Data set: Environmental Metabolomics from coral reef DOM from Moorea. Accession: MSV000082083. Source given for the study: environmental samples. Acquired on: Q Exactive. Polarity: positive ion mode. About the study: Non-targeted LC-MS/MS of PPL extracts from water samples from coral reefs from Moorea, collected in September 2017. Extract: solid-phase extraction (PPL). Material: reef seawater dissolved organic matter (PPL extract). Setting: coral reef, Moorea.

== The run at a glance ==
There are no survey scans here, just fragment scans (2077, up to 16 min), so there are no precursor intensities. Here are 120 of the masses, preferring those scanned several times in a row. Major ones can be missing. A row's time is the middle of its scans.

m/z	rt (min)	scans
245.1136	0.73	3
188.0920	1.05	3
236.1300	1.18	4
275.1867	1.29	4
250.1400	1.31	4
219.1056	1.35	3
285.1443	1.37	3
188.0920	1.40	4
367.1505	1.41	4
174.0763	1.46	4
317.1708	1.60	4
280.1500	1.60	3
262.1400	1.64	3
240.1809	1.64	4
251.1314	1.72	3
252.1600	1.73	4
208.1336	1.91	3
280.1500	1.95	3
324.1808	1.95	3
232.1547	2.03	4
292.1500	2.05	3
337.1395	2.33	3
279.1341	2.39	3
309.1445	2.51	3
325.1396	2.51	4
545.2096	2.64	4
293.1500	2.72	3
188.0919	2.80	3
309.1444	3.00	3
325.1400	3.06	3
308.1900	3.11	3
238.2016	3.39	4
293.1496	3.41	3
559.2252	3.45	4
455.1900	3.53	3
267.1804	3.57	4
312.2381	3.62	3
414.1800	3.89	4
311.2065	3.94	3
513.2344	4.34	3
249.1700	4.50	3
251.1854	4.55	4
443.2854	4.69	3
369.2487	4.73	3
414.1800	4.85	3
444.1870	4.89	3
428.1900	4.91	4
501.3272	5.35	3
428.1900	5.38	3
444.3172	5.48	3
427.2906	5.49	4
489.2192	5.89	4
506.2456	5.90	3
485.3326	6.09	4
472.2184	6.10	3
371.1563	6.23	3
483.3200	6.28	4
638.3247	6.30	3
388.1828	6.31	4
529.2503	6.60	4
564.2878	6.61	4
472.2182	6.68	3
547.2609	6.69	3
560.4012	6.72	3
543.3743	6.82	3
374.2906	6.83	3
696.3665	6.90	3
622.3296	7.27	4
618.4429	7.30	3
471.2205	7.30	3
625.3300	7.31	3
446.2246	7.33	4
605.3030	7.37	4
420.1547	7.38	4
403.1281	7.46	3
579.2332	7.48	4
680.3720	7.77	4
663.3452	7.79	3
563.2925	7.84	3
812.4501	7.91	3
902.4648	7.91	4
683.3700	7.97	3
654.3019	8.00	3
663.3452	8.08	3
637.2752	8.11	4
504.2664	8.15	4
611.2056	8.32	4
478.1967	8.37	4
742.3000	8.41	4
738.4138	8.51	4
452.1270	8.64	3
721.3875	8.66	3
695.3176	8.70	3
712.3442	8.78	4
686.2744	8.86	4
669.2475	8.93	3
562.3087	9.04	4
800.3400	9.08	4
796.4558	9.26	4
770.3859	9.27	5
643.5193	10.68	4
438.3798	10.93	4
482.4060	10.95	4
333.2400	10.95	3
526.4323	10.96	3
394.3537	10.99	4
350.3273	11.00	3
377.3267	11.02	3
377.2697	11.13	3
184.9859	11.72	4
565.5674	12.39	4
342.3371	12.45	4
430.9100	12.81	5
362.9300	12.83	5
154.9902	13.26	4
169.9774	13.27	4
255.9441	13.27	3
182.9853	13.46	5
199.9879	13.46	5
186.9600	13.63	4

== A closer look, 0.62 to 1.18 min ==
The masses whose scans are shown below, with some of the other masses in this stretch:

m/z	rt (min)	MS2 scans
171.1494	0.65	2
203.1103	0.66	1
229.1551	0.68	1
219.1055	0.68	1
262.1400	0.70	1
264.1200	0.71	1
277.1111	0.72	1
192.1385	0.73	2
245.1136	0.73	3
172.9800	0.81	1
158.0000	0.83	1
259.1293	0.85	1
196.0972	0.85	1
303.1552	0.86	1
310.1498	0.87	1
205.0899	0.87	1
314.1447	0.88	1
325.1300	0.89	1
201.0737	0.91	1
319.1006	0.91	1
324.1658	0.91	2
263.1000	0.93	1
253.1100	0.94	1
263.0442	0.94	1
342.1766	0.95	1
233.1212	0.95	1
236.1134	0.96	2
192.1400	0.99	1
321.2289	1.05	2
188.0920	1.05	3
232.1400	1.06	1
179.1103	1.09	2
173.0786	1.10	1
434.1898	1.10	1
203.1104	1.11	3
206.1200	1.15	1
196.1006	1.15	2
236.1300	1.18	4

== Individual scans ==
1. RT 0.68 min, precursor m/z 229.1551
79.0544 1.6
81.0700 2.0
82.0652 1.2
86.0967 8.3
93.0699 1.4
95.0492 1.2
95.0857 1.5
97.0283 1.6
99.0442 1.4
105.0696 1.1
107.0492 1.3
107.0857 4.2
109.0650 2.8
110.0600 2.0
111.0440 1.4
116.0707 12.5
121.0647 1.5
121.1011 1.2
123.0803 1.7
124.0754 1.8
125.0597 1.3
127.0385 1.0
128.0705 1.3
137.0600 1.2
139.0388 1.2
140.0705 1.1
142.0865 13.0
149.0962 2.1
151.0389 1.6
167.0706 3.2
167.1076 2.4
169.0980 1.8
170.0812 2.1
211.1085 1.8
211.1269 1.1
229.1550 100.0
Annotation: Likely formula C11H20N2O3 ([M+H]+, ion C11H21N2O3+). A better scan would help confirm this. (p = 0.72).
Peak assignments: 79.0544 C6H7+ | 81.0700 C6H9+ | 82.0652 C5H8N+ | 86.0967 C5H12N+ | 93.0699 C7H9+ | 95.0492 C6H7O+ | 95.0857 C7H11+ | 97.0283 C5H5O2+ | 99.0442 C5H7O2+ | 105.0696 C8H9+ | 107.0492 C7H7O+ | 107.0857 C8H11+ | 109.0650 C7H9O+ | 110.0600 C6H8NO+ | 111.0440 C6H7O2+ | 116.0707 C5H10NO2+ | 121.0647 C8H9O+ | 121.1011 C9H13+ | 123.0803 C8H11O+ | 124.0754 C7H10NO+ | 125.0597 C7H9O2+ | 127.0385 C6H7O3+ | 128.0705 C6H10NO2+ | 137.0600 C8H9O2+ | 140.0705 C7H10NO2+ (loss of C4H11NO) | 142.0865 C7H12NO2+ (loss of C4H9NO) | 149.0962 C10H13O+ | 167.1076 C10H15O2+ (loss of CH6N2O) | 169.0980 C8H13N2O2+ (loss of C3H8O) | 170.0812 C8H12NO3+ (loss of C3H9N) | 229.1550 precursor

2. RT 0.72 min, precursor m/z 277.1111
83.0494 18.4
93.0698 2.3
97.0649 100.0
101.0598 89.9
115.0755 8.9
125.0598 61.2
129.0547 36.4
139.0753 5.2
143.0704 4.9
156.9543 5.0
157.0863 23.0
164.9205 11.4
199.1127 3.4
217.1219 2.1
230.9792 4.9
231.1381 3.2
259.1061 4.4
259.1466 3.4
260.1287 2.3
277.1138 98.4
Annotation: By mass alone: 157.0863 C8H13O3+, 129.0547 C6H9O3+, 125.0598 C7H9O2+, 115.0755 C6H11O2+, 101.0598 C5H9O2+, 97.0649 C6H9O+, 83.0494 C5H7O+. Candidate ion formulas, none certain: C12H21O5S+ 0.49. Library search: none.

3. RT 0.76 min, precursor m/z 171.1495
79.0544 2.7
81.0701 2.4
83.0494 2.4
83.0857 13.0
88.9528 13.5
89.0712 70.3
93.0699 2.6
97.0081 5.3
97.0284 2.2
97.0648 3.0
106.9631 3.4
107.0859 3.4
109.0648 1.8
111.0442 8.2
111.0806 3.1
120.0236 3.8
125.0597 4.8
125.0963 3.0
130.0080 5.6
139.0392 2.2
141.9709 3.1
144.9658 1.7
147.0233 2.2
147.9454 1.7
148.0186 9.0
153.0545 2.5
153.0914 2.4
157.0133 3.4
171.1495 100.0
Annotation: Likely formula C9H18N2O ([M+H]+, ion C9H19N2O+). (p = 0.96).
Peak assignments: 83.0857 C6H11+ (loss of C3H8N2O) | 89.0712 C3H9N2O+ (loss of C6H10) | 97.0648 C6H9O+ (loss of C3H10N2) | 107.0859 C8H11+ | 111.0806 C7H11O+ (loss of C2H8N2) | 125.0963 C8H13O+ (loss of CH6N2) | 171.1495 precursor

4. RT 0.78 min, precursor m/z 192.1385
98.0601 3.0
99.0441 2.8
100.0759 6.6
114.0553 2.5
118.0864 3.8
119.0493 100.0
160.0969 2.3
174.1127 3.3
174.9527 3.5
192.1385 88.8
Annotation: The ion is C12H18NO+. (p = 1.00). Likely class: Benzene and substituted derivatives.
Peak assignments: 100.0759 C5H10NO+ (loss of C7H8) | 119.0493 C8H7O+ (loss of C4H11N) | 192.1385 precursor

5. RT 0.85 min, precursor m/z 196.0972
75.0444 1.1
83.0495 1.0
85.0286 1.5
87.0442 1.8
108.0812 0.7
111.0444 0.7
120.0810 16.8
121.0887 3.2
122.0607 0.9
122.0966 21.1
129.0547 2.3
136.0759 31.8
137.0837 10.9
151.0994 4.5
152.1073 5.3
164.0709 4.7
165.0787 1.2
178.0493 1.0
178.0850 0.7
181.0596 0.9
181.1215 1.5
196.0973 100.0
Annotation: The ion is C10H14NO3+. (p = 0.97).
Peak assignments: 85.0286 C4H5O2+ | 87.0442 C4H7O2+ | 120.0810 C8H10N+ (loss of C2H4O3) | 122.0966 C8H12N+ (loss of C2H2O3) | 129.0547 C6H9O3+ (loss of C4H5N) | 136.0759 C8H10NO+ (loss of C2H4O2) | 137.0837 C8H11NO+• | 151.0994 C9H13NO+• | 152.1073 C9H14NO+ (loss of CO2) | 164.0709 C9H10NO2+ (loss of CH4O) | 196.0973 precursor

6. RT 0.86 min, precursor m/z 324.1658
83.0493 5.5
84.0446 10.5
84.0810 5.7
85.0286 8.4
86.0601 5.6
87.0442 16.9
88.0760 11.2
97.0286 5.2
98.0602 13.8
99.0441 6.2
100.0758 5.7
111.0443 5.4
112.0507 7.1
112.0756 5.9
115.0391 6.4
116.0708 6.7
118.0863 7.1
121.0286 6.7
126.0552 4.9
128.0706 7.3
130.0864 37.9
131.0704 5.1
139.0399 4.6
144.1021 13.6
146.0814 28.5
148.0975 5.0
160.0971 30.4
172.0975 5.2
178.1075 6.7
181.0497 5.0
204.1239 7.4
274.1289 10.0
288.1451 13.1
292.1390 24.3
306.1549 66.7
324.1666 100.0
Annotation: The ion is C13H26NO8+. (p = 0.91).
Peak assignments: 83.0493 C5H7O+ | 84.0446 C4H6NO+ | 84.0810 C5H10N+ | 85.0286 C4H5O2+ | 86.0601 C4H8NO+ | 87.0442 C4H7O2+ | 88.0760 C4H10NO+ | 97.0286 C5H5O2+ | 98.0602 C5H8NO+ | 99.0441 C5H7O2+ | 100.0758 C5H10NO+ | 111.0443 C6H7O2+ | 112.0756 C6H10NO+ | 115.0391 C5H7O3+ | 116.0708 C5H10NO2+ | 118.0863 C5H12NO2+ | 121.0286 C7H5O2+ | 126.0552 C6H8NO2+ | 128.0706 C6H10NO2+ | 130.0864 C6H12NO2+ | 131.0704 C6H11O3+ | 139.0399 C7H7O3+ | 144.1021 C7H14NO2+ | 146.0814 C6H12NO3+ | 148.0975 C6H14NO3+ | 160.0971 C7H14NO3+ | 172.0975 C8H14NO3+ | 178.1075 C7H16NO4+ | 204.1239 C9H18NO4+ | 274.1289 C12H20NO6+ | 288.1451 C13H22NO6+ (loss of 2 H2O) | 292.1390 C12H22NO7+ (loss of CH4O) | 306.1549 C13H24NO7+ (loss of H2O) | 324.1666 precursor

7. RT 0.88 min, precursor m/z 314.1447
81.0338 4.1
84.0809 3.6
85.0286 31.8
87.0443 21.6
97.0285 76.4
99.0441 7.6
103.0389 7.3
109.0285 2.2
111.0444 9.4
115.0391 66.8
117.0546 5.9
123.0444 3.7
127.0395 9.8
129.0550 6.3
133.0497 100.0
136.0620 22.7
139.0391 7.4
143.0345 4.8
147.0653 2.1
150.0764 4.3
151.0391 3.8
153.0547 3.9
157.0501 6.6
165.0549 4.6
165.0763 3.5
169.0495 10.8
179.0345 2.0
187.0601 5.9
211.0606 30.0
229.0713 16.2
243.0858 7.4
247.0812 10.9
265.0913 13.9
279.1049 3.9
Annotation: Likely formula C11H20O9 ([M+NH4]+, ion C11H24NO9+). (p = 0.98).
Peak assignments: 81.0338 C5H5O+ | 85.0286 C4H5O2+ | 87.0443 C4H7O2+ | 97.0285 C5H5O2+ | 99.0441 C5H7O2+ | 103.0389 C4H7O3+ | 111.0444 C6H7O2+ | 115.0391 C5H7O3+ | 117.0546 C5H9O3+ | 127.0395 C6H7O3+ | 129.0550 C6H9O3+ | 133.0497 C5H9O4+ | 139.0391 C7H7O3+ | 143.0345 C6H7O4+ | 150.0764 C5H12NO4+ | 157.0501 C7H9O4+ | 165.0549 C9H9O3+ | 169.0495 C8H9O4+ | 187.0601 C8H11O5+ | 211.0606 C10H11O5+ | 229.0713 C10H13O6+ | 243.0858 C11H15O6+ | 247.0812 C10H15O7+ | 265.0913 C10H17O8+

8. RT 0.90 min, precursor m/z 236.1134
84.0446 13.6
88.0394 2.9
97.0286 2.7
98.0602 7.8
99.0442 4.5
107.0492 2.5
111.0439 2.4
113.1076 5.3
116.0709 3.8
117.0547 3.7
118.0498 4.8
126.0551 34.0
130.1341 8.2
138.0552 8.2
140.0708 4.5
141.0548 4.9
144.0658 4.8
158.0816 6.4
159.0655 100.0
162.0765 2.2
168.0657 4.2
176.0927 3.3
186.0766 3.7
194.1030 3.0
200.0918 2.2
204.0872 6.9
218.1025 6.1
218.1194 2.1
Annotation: Likely formula C9H17NO6 ([M+H]+, ion C9H18NO6+). (p = 0.90).
Peak assignments: 84.0446 C4H6NO+ | 98.0602 C5H8NO+ | 99.0442 C5H7O2+ | 118.0498 C4H8NO3+ | 126.0551 C6H8NO2+ | 138.0552 C7H8NO2+ | 140.0708 C7H10NO2+ | 141.0548 C7H9O3+ | 144.0658 C6H10NO3+ (loss of C3H8O3) | 158.0816 C7H12NO3+ (loss of C2H6O3) | 159.0655 C7H11O4+ (loss of C2H7NO2) | 168.0657 C8H10NO3+ | 204.0872 C8H14NO5+ (loss of CH4O) | 218.1025 C9H16NO5+ (loss of H2O)

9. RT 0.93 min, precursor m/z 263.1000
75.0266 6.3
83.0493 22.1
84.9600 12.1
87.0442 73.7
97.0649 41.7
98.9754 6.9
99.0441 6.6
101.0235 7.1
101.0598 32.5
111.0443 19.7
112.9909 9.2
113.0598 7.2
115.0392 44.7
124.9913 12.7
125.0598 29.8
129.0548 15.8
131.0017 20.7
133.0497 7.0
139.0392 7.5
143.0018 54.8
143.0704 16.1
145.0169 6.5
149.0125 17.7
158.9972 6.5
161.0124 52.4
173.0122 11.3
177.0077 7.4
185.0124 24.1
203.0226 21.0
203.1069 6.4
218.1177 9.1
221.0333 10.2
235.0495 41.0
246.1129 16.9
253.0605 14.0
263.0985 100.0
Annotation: By mass alone: 143.0704 C7H11O3+, 139.0392 C7H7O3+, 133.0497 C5H9O4+, 129.0548 C6H9O3+, 125.0598 C7H9O2+, 115.0392 C5H7O3+, 113.0598 C6H9O2+, 111.0443 C6H7O2+, 101.0598 C5H9O2+, 101.0235 C4H5O3+, 99.0441 C5H7O2+, 97.0649 C6H9O+, 87.0442 C4H7O2+, 83.0493 C5H7O+. No confident formula. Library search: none.

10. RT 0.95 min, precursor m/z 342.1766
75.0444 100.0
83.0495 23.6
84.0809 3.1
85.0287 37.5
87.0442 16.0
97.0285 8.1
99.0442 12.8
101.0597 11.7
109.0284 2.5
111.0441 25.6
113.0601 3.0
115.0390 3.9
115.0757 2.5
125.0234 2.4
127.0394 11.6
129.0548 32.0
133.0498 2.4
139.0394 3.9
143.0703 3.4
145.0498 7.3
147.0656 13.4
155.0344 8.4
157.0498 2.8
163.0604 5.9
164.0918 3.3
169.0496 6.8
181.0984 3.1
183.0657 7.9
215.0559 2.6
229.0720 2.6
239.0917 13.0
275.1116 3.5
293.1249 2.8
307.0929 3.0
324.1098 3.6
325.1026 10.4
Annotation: Likely formula C13H24O9 ([M+NH4]+, ion C13H28NO9+). (p = 0.99).
Peak assignments: 75.0444 C3H7O2+ | 83.0495 C5H7O+ | 85.0287 C4H5O2+ | 87.0442 C4H7O2+ | 97.0285 C5H5O2+ | 99.0442 C5H7O2+ | 101.0597 C5H9O2+ | 111.0441 C6H7O2+ | 127.0394 C6H7O3+ | 129.0548 C6H9O3+ | 145.0498 C6H9O4+ | 147.0656 C6H11O4+ | 155.0344 C7H7O4+ | 163.0604 C6H11O5+ | 169.0496 C8H9O4+ | 183.0657 C9H11O4+ | 239.0917 C12H15O5+

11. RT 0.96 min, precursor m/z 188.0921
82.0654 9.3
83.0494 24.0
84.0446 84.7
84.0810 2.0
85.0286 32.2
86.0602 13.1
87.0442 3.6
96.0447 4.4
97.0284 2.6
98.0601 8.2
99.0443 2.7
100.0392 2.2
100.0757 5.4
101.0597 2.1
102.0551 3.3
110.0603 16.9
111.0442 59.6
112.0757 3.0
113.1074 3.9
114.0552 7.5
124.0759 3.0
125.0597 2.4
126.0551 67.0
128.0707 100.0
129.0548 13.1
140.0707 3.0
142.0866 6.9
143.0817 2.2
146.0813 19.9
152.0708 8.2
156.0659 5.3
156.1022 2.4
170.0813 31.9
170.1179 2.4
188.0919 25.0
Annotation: The ion is C8H14NO4+. (p = 1.00). Likely class: Organooxygen compounds.
Peak assignments: 82.0654 C5H8N+ | 83.0494 C5H7O+ | 84.0446 C4H6NO+ | 85.0286 C4H5O2+ | 86.0602 C4H8NO+ | 96.0447 C5H6NO+ (loss of C3H8O3) | 98.0601 C5H8NO+ (loss of C3H6O3) | 100.0757 C5H10NO+ (loss of C3H4O3) | 110.0603 C6H8NO+ (loss of C2H6O3) | 111.0442 C6H7O2+ (loss of C2H7NO2) | 114.0552 C5H8NO2+ (loss of C3H6O2) | 126.0551 C6H8NO2+ (loss of C2H6O2) | 128.0707 C6H10NO2+ (loss of C2H4O2) | 129.0548 C6H9O3+ (loss of C2H5NO) | 142.0866 C7H12NO2+ (loss of CH2O2) | 146.0813 C6H12NO3+ (loss of C2H2O) | 152.0708 C8H10NO2+ (loss of 2 H2O) | 156.0659 C7H10NO3+ (loss of CH4O) | 170.0813 C8H12NO3+ (loss of H2O) | 188.0919 precursor

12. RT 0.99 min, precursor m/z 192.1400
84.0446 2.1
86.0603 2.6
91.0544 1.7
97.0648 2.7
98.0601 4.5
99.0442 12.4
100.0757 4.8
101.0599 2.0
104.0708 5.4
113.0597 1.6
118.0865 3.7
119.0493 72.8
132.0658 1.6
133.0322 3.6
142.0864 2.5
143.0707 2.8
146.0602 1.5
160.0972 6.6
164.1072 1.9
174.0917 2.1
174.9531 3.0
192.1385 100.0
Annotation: The ion is C12H18NO+. (p = 0.92).
Peak assignments: 98.0601 C5H8NO+ (loss of C7H10) | 100.0757 C5H10NO+ (loss of C7H8) | 119.0493 C8H7O+ (loss of C4H11N) | 192.1385 precursor

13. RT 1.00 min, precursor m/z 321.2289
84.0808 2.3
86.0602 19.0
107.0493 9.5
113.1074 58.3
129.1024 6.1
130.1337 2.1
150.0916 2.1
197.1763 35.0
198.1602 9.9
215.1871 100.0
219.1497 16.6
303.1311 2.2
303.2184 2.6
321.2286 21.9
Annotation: Likely formula C17H28N4O2 ([M+H]+, ion C17H29N4O2+). (p = 0.92).
Peak assignments: 86.0602 C4H8NO+ | 107.0493 C7H7O+ | 113.1074 C6H13N2+ | 129.1024 C6H13N2O+ | 197.1763 C10H21N4+ | 198.1602 C10H20N3O+ | 215.1871 C10H23N4O+ | 219.1497 C13H19N2O+ | 321.2286 precursor

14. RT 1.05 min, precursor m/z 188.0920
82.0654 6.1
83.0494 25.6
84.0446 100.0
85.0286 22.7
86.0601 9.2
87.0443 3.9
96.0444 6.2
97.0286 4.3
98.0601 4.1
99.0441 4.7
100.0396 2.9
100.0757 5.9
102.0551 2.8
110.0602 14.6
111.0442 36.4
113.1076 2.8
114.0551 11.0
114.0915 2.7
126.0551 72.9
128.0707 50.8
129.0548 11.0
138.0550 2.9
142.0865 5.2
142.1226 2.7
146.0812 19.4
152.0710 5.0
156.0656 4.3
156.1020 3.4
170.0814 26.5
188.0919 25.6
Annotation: The ion is C8H14NO4+. (p = 1.00).
Peak assignments: 82.0654 C5H8N+ | 83.0494 C5H7O+ | 84.0446 C4H6NO+ | 85.0286 C4H5O2+ | 86.0601 C4H8NO+ | 96.0444 C5H6NO+ (loss of C3H8O3) | 97.0286 C5H5O2+ (loss of C3H9NO2) | 98.0601 C5H8NO+ (loss of C3H6O3) | 99.0441 C5H7O2+ (loss of C3H7NO2) | 100.0757 C5H10NO+ (loss of C3H4O3) | 110.0602 C6H8NO+ (loss of C2H6O3) | 111.0442 C6H7O2+ (loss of C2H7NO2) | 114.0551 C5H8NO2+ (loss of C3H6O2) | 126.0551 C6H8NO2+ (loss of C2H6O2) | 128.0707 C6H10NO2+ (loss of C2H4O2) | 129.0548 C6H9O3+ (loss of C2H5NO) | 142.0865 C7H12NO2+ (loss of CH2O2) | 146.0812 C6H12NO3+ (loss of C2H2O) | 152.0710 C8H10NO2+ (loss of 2 H2O) | 156.0656 C7H10NO3+ (loss of CH4O) | 170.0814 C8H12NO3+ (loss of H2O) | 188.0919 precursor

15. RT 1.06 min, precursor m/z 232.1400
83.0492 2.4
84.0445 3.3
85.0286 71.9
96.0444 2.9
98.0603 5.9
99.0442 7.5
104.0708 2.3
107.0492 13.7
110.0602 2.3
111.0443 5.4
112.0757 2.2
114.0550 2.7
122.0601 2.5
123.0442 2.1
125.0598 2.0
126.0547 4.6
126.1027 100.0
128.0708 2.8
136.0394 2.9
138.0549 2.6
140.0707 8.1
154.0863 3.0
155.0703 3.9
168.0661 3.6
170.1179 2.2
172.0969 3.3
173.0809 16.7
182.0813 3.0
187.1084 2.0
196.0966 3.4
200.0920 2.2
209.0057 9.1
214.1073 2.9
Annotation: By mass alone: 173.0809 C8H13O4+, 126.1027 C6H12N3+. Candidate ion formulas, none certain: C8H18N5O3+ 0.11. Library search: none.

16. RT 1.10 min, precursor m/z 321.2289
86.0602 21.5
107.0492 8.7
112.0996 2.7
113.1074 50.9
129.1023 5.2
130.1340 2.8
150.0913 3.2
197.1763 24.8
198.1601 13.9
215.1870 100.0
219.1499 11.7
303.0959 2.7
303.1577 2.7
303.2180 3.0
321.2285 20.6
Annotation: Likely formula C17H28N4O2 ([M+H]+, ion C17H29N4O2+). (p = 0.92).
Peak assignments: 86.0602 C4H8NO+ | 107.0492 C7H7O+ | 113.1074 C6H13N2+ | 129.1023 C6H13N2O+ | 197.1763 C10H21N4+ | 198.1601 C10H20N3O+ | 215.1870 C10H23N4O+ | 219.1499 C13H19N2O+ | 321.2285 precursor

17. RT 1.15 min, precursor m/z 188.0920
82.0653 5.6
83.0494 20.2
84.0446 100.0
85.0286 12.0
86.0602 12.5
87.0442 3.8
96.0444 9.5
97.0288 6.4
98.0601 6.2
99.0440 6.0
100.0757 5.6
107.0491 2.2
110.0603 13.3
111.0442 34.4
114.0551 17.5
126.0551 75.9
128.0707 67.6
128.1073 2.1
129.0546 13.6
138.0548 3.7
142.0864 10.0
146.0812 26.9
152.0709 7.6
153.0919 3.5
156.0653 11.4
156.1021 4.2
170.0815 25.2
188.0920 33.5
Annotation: The ion is C8H14NO4+. (p = 1.00).
Peak assignments: 82.0653 C5H8N+ | 83.0494 C5H7O+ | 84.0446 C4H6NO+ | 85.0286 C4H5O2+ | 86.0602 C4H8NO+ | 96.0444 C5H6NO+ (loss of C3H8O3) | 97.0288 C5H5O2+ (loss of C3H9NO2) | 98.0601 C5H8NO+ (loss of C3H6O3) | 99.0440 C5H7O2+ (loss of C3H7NO2) | 100.0757 C5H10NO+ (loss of C3H4O3) | 110.0603 C6H8NO+ (loss of C2H6O3) | 111.0442 C6H7O2+ (loss of C2H7NO2) | 114.0551 C5H8NO2+ (loss of C3H6O2) | 126.0551 C6H8NO2+ (loss of C2H6O2) | 128.0707 C6H10NO2+ (loss of C2H4O2) | 129.0546 C6H9O3+ (loss of C2H5NO) | 142.0864 C7H12NO2+ (loss of CH2O2) | 146.0812 C6H12NO3+ (loss of C2H2O) | 152.0709 C8H10NO2+ (loss of 2 H2O) | 156.0653 C7H10NO3+ (loss of CH4O) | 170.0815 C8H12NO3+ (loss of H2O) | 188.0920 precursor

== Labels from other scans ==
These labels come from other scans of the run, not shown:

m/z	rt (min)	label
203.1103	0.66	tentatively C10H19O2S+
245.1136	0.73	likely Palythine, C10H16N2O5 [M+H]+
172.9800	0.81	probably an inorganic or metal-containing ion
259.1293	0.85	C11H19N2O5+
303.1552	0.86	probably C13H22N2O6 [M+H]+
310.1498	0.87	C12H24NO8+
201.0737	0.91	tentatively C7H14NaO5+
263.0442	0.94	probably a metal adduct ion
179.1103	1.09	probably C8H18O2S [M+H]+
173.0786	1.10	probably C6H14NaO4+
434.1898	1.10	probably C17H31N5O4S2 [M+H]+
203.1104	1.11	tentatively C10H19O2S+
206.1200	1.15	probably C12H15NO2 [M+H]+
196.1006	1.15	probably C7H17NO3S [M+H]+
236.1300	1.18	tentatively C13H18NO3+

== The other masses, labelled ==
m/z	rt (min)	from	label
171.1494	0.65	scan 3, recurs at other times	probably C9H18N2O [M+H]+ (perhaps background, or a peak's tail)
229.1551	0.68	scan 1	probably C11H20N2O3 [M+H]+
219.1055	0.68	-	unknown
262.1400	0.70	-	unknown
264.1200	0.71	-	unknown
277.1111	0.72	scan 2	unknown
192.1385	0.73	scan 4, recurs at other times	C12H18NO+ (perhaps background, or a peak's tail)
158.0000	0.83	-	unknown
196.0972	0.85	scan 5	C10H14NO3+
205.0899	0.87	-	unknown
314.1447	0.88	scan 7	probably C11H20O9 [M+NH4]+
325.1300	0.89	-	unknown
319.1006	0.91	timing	probably [M+Na]+ of the molecule that gives 314.1447 (C11H20O9)
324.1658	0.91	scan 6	C13H26NO8+
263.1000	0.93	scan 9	unknown
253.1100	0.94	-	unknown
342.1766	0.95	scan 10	probably C13H24O9 [M+NH4]+
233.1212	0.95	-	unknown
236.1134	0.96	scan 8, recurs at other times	probably C9H17NO6 [M+H]+ (perhaps background, or a peak's tail)
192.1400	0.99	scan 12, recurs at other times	C12H18NO+ (perhaps background, or a peak's tail)
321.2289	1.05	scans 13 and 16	probably C17H28N4O2 [M+H]+
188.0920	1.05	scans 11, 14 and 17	C8H14NO4+
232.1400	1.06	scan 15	unknown

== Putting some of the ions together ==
- At 0.88 min, 2 masses probably come from one molecule, C11H20O9: 314.1447 [M+NH4]+ and 319.1006 [M+Na]+.